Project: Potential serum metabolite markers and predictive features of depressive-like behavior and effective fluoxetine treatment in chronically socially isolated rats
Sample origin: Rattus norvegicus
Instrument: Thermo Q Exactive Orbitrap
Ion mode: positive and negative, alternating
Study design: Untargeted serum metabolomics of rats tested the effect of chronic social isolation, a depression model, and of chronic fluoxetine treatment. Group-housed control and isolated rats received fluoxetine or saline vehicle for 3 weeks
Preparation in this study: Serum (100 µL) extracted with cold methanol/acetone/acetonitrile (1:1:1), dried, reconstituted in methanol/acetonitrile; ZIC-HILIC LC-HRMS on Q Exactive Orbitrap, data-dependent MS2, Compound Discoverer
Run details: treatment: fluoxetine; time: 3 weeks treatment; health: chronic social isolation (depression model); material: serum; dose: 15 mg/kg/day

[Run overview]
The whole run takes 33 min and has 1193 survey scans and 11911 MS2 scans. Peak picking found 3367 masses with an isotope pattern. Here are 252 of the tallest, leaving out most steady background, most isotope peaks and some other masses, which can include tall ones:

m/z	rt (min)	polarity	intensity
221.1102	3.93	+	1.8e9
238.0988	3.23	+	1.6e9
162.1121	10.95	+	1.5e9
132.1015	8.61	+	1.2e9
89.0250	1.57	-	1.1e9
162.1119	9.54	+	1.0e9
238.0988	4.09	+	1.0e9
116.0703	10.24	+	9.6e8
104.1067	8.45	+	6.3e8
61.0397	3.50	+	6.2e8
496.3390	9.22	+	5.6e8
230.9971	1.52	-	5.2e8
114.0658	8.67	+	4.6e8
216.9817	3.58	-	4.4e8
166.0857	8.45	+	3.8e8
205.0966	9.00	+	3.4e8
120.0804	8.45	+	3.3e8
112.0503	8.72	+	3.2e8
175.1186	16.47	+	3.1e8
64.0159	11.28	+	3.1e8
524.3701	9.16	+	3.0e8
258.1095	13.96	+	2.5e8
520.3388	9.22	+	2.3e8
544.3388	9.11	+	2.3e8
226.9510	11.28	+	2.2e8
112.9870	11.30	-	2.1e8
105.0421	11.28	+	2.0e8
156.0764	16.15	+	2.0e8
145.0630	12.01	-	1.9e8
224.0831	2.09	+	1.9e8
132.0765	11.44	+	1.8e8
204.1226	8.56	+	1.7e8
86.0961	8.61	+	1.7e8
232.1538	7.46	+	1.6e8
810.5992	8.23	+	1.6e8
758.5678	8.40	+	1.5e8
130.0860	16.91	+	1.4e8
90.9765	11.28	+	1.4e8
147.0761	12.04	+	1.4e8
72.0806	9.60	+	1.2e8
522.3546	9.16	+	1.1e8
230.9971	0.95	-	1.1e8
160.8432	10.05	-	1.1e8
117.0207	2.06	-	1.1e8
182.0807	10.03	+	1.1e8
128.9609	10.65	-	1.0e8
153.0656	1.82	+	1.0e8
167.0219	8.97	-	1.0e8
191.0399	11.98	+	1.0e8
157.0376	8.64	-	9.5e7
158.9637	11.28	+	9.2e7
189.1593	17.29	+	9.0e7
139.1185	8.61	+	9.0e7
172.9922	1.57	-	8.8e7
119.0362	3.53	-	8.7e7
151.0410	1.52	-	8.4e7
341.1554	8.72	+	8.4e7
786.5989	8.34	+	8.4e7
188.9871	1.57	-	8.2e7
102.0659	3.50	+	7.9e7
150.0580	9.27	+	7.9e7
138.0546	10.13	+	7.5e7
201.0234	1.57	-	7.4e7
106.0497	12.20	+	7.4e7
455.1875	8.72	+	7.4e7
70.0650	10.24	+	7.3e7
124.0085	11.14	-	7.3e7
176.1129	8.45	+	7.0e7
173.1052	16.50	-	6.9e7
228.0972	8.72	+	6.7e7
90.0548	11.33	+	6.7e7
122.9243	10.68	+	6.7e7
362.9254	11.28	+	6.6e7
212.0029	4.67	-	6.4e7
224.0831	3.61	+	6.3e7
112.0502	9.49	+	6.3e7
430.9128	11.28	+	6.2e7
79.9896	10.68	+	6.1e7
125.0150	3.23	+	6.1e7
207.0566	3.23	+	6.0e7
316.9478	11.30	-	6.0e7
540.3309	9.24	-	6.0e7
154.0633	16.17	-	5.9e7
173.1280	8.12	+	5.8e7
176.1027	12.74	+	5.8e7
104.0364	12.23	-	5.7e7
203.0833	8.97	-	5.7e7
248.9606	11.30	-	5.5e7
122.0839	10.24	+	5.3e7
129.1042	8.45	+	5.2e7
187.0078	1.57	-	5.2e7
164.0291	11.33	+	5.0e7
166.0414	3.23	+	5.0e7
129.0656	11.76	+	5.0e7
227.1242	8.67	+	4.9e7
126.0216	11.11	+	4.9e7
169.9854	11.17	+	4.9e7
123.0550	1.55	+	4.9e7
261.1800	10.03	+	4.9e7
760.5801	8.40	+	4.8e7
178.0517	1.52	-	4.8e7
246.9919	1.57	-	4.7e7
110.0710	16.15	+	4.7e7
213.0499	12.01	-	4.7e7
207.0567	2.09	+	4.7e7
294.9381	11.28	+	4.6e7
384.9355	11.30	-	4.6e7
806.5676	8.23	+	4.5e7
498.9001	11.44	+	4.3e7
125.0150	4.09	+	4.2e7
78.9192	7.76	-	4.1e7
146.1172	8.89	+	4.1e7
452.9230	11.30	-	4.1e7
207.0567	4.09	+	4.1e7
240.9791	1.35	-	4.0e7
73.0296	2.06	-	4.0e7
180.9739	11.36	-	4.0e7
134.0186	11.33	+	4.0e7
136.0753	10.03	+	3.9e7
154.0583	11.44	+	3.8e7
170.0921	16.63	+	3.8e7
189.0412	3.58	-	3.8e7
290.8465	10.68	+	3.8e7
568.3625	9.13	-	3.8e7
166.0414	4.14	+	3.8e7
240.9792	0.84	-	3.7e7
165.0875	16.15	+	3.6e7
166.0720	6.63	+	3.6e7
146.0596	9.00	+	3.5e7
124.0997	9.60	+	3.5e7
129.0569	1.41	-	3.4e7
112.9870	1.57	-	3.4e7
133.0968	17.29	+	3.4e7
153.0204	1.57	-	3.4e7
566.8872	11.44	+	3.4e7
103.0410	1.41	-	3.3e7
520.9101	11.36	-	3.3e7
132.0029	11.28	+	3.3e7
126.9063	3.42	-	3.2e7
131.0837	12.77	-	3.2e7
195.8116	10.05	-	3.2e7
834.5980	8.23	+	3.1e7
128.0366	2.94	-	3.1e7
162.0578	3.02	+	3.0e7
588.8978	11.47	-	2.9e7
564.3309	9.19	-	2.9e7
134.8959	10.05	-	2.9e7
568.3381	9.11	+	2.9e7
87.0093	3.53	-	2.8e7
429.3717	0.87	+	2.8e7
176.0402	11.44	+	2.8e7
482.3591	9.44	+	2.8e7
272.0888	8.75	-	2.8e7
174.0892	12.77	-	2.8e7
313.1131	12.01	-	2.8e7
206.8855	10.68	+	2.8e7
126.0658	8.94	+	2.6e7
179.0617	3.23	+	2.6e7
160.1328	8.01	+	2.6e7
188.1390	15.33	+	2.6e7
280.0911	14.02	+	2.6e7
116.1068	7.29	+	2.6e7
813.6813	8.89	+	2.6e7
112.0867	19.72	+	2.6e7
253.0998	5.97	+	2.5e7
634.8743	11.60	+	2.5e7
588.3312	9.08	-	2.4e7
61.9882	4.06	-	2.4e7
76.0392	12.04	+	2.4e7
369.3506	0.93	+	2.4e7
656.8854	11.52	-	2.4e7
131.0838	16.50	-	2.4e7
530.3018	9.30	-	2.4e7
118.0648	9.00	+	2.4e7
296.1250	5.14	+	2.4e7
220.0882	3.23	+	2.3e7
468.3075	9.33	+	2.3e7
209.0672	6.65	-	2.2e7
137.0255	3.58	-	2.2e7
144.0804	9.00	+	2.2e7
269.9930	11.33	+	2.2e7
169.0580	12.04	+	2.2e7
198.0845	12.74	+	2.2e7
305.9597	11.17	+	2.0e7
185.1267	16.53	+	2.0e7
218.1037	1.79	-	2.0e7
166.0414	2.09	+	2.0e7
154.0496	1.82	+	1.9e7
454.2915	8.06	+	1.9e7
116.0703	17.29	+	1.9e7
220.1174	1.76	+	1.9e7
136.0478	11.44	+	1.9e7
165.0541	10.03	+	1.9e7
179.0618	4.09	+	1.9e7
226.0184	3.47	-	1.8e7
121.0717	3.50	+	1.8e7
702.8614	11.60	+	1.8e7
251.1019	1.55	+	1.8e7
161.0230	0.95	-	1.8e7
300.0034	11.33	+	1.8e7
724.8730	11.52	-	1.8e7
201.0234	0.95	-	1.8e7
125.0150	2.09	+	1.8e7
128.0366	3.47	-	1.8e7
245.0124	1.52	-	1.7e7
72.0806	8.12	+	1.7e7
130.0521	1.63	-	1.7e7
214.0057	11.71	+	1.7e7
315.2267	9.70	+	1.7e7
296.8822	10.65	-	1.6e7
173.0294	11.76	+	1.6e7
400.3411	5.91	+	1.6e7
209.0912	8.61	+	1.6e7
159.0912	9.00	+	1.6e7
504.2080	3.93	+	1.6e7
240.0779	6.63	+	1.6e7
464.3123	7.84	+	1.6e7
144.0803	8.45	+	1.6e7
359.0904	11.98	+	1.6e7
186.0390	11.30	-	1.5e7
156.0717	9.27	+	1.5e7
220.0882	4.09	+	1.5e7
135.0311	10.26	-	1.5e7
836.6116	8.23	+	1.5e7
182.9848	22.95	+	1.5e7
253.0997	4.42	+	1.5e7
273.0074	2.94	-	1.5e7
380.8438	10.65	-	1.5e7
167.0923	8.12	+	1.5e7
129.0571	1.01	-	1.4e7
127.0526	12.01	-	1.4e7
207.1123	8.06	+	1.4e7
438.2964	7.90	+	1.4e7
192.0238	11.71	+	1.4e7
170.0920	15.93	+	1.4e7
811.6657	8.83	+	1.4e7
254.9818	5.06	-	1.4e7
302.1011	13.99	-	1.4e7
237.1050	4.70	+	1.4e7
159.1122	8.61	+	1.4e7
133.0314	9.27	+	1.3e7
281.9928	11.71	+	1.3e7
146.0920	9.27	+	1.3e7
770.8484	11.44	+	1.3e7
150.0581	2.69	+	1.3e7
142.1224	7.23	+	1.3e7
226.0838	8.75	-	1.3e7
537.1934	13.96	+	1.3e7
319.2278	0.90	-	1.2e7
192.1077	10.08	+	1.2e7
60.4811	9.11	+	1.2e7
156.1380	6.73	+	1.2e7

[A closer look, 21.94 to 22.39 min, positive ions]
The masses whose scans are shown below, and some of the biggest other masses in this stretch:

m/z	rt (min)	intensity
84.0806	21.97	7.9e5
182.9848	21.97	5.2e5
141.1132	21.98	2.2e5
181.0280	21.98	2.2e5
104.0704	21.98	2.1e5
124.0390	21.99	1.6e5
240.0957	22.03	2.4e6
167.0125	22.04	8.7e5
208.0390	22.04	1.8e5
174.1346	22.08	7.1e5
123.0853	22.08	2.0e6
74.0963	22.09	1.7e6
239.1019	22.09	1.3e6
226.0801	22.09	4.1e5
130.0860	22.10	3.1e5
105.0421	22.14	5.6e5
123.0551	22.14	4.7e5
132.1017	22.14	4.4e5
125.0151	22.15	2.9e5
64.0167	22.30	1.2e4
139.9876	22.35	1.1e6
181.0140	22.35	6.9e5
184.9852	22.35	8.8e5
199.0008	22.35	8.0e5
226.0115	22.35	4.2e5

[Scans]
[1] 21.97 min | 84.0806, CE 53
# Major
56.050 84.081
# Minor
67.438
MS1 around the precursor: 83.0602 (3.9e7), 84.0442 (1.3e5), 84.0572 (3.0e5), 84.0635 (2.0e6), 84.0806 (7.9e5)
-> The ion is C5H10N+. A better scan would help confirm this. (p = 0.98) The spectrum may be mixed.
Possible structures for C5H11NO [M+H-H2O]+ (probability): 0.22 Prolinol, OCC1CCCN1; 0.78 not listed
Peaks: 56.050: C3H6N+ (C2H4 lost); 84.081: C5H10N+ precursor

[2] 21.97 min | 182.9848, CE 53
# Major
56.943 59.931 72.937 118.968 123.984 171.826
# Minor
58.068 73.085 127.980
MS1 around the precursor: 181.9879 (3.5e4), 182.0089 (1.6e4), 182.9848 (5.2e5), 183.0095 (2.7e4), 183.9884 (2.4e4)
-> Likely inorganic or metal-containing ion. (p = 0.80)

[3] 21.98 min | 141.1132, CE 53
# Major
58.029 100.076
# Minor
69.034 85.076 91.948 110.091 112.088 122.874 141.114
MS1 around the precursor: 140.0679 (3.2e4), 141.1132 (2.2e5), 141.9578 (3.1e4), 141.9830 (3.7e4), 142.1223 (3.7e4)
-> The ion is C6H13N4+. Much of the strong signal is not assigned to this ion.

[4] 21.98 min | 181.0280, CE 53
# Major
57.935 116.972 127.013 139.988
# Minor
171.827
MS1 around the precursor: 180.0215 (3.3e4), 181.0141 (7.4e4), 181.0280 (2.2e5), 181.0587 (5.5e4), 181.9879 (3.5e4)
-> Likely inorganic or metal-containing ion. (p = 0.80)

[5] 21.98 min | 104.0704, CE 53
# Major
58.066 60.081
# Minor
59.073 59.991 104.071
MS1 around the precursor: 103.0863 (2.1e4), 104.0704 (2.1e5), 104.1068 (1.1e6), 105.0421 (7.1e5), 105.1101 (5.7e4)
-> Ion C4H10NO2+, likely [M+H]+ of C4H9NO2; structure open. (p = 0.74) The spectrum may be mixed.
Peaks: 58.066: C3H8N+ (CH2O2 lost); 60.081: C3H10N+ (CO2 lost); 104.071: C4H10NO2+ precursor

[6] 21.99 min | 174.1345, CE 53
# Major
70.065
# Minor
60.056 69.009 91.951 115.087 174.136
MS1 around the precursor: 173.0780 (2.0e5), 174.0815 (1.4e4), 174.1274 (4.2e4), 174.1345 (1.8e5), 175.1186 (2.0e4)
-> Ion C6H16N5O+, likely [M+H]+ of C6H15N5O; structure open. (p = 0.85).
Possible structures for C6H15N5O [M+H]+ (probability): 0.15 2-amino-5-carbamimidamidopentanimidic acid, N=C(N)NCCCC(N)C(N)=O; 0.85 not listed
Peaks: 69.009: C2HN2O+; 70.065: C4H8N+; 115.087: C5H11N2O+ (CH5N3 lost); 174.136: C6H16N5O+ precursor

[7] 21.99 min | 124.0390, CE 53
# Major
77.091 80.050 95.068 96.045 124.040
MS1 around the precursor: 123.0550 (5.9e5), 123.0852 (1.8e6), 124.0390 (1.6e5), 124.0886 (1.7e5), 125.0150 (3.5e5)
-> Ion C6H6NO2+, likely [M+H]+ of C6H5NO2; structure open. (p = 0.80) The spectrum may be mixed.
Possible structures for C6H5NO2 [M+H]+ (probability): 0.48 nicotinic acid, O=C(O)c1cccnc1; 0.16 Isonicotinic acid, O=C(O)c1ccncc1; 0.36 not listed
Peaks: 80.050: C5H6N+ (CO2 lost); 96.045: C5H6NO+ (CO lost); 124.040: C6H6NO2+ precursor

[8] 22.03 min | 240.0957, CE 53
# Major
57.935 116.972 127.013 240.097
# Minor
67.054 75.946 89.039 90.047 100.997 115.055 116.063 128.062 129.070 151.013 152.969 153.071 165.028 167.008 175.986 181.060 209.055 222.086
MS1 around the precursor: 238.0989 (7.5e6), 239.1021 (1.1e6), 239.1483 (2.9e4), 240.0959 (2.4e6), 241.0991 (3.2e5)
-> The ion is C13H17ClNO+. What was isolated is the M+2 isotope of that ion.

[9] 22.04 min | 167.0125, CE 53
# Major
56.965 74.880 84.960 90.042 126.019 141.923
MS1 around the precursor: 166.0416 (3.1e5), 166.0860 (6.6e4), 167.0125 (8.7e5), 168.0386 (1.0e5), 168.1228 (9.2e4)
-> Likely inorganic or metal-containing ion. A better scan would help confirm this. (p = 0.78)

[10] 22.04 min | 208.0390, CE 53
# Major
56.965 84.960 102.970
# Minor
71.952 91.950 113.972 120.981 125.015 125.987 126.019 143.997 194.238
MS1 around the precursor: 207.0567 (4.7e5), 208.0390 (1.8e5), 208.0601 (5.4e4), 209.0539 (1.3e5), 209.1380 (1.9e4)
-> Likely inorganic or metal-containing ion. (p = 0.80)

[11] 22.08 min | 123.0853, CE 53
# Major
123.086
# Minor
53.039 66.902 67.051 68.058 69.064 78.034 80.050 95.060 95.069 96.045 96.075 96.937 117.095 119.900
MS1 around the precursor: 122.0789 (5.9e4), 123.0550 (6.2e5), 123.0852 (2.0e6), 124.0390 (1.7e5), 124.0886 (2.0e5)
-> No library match. Formula: undetermined. Losses from the precursor: HCN to 96.075.

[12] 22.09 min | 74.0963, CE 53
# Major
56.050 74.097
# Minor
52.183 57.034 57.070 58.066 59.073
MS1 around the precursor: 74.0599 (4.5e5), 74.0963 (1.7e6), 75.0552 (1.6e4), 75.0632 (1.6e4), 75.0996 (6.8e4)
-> Ion C4H12N+, likely [M+H]+ of C4H11N; structure open.

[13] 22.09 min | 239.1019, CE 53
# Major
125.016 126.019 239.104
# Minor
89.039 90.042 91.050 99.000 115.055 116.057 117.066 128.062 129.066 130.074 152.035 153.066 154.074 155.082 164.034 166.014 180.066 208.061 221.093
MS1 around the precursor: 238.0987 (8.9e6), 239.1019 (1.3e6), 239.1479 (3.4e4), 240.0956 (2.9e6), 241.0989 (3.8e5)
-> The ion is C13H17ClNO+. What was isolated is the M+1 isotope of that ion.

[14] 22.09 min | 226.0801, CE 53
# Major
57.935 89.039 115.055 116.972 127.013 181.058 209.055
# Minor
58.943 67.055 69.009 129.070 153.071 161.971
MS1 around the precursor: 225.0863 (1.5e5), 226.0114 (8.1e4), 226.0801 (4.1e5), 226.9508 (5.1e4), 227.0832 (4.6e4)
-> The ion is C12H15ClNO+. What was isolated is the M+2 isotope of that ion.

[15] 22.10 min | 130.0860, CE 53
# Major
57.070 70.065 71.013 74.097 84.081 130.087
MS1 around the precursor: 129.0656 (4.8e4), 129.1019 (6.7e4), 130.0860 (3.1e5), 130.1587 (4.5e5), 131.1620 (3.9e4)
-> Ion C6H12NO2+, likely [M+H]+ of C6H11NO2; structure open. (p = 0.71) The spectrum may be mixed.
Possible structures for C6H11NO2 [M+H]+ (probability): 0.34 Pipecolic acid, O=C(O)C1CCCCN1; 0.66 not listed
Peaks: 57.070: C4H9+ (C2H3NO2 lost); 70.065: C4H8N+ (C2H4O2 lost); 71.013: C3H3O2+ (C3H9N lost); 74.097: C4H12N+ (C2O2 lost); 84.081: C5H10N+ (CH2O2 lost); 130.087: C6H12NO2+ precursor

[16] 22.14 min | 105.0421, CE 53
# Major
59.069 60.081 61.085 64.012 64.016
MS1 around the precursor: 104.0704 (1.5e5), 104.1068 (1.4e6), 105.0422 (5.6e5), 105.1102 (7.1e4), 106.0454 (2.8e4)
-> The ion is C4H6N2Na+. Another ion of the same compound would help confirm this.

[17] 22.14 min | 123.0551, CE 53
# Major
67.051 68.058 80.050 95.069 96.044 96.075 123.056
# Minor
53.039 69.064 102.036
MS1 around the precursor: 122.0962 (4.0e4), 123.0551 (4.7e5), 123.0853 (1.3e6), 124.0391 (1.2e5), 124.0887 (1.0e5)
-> The ion is C6H7N2O+. The spectrum may be mixed.

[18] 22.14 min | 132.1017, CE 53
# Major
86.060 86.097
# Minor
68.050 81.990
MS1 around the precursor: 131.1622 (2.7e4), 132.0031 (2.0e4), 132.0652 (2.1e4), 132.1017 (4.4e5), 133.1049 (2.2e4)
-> Ion C6H14NO2+, likely [M+H]+ of C6H13NO2; structure open. (p = 0.79).
Possible structures for C6H13NO2 [M+H]+ (probability): 0.11 Leucine, CC(C)CC(N)C(=O)O; 0.89 not listed
Peaks: 68.050: C4H6N+; 86.060: C4H8NO+ (C2H6O lost); 86.097: C5H12N+ (CH2O2 lost)

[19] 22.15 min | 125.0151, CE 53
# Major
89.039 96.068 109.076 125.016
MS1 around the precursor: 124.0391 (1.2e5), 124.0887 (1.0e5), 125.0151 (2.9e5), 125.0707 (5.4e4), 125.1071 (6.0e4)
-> The ion is C7H6Cl+. A better scan would help confirm this.

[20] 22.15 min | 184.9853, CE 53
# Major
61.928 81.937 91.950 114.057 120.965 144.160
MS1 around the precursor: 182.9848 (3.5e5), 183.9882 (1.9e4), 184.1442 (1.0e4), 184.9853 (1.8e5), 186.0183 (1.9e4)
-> Likely inorganic or metal-containing ion. (p = 0.65)

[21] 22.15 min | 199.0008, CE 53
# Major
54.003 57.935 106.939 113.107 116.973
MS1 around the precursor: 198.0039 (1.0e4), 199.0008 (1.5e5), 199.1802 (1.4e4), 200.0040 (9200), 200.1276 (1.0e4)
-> Likely inorganic or metal-containing ion. (p = 0.65)

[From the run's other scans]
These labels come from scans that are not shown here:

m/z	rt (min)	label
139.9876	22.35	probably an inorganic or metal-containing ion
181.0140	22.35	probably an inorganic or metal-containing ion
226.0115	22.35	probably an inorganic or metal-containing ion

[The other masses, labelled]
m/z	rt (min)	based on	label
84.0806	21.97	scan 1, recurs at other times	probably C5H10N+ (the spectrum may be mixed) (perhaps background, or a peak's tail)
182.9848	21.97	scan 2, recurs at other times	probably an inorganic or metal-containing ion (perhaps background, or a peak's tail)
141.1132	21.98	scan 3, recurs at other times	probably C6H13N4+ (the spectrum may be mixed) (perhaps background, or a peak's tail)
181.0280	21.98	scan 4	probably an inorganic or metal-containing ion
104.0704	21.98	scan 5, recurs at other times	probably C4H9NO2 [M+H]+ (the spectrum may be mixed) (perhaps background, or a peak's tail)
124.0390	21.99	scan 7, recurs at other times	probably C6H5NO2 [M+H]+ (the spectrum may be mixed) (perhaps background, or a peak's tail)
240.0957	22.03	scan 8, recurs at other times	perhaps an isotope peak of C13H17ClNO+ (perhaps background, or a peak's tail)
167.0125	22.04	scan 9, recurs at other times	probably an inorganic or metal-containing ion (perhaps background, or a peak's tail)
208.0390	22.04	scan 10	probably an inorganic or metal-containing ion
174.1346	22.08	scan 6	probably C6H15N5O [M+H]+
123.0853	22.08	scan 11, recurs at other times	no label (perhaps background, or a peak's tail)
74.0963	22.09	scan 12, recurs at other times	probably C4H11N [M+H]+ (perhaps background, or a peak's tail)
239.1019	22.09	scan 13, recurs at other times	perhaps an isotope peak of C13H17ClNO+ (perhaps background, or a peak's tail)
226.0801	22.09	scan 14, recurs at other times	perhaps an isotope peak of C12H15ClNO+ (perhaps background, or a peak's tail)
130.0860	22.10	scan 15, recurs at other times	probably C6H11NO2 [M+H]+ (the spectrum may be mixed) (perhaps background, or a peak's tail)
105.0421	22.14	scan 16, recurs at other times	probably C4H6N2Na+ (perhaps background, or a peak's tail)
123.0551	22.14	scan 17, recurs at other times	probably C6H7N2O+ (the spectrum may be mixed) (perhaps background, or a peak's tail)
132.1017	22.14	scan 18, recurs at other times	probably C6H13NO2 [M+H]+ (perhaps background, or a peak's tail)
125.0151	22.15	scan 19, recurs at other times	probably C7H6Cl+ (perhaps background, or a peak's tail)
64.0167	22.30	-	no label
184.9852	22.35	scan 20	probably an inorganic or metal-containing ion
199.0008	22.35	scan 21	probably an inorganic or metal-containing ion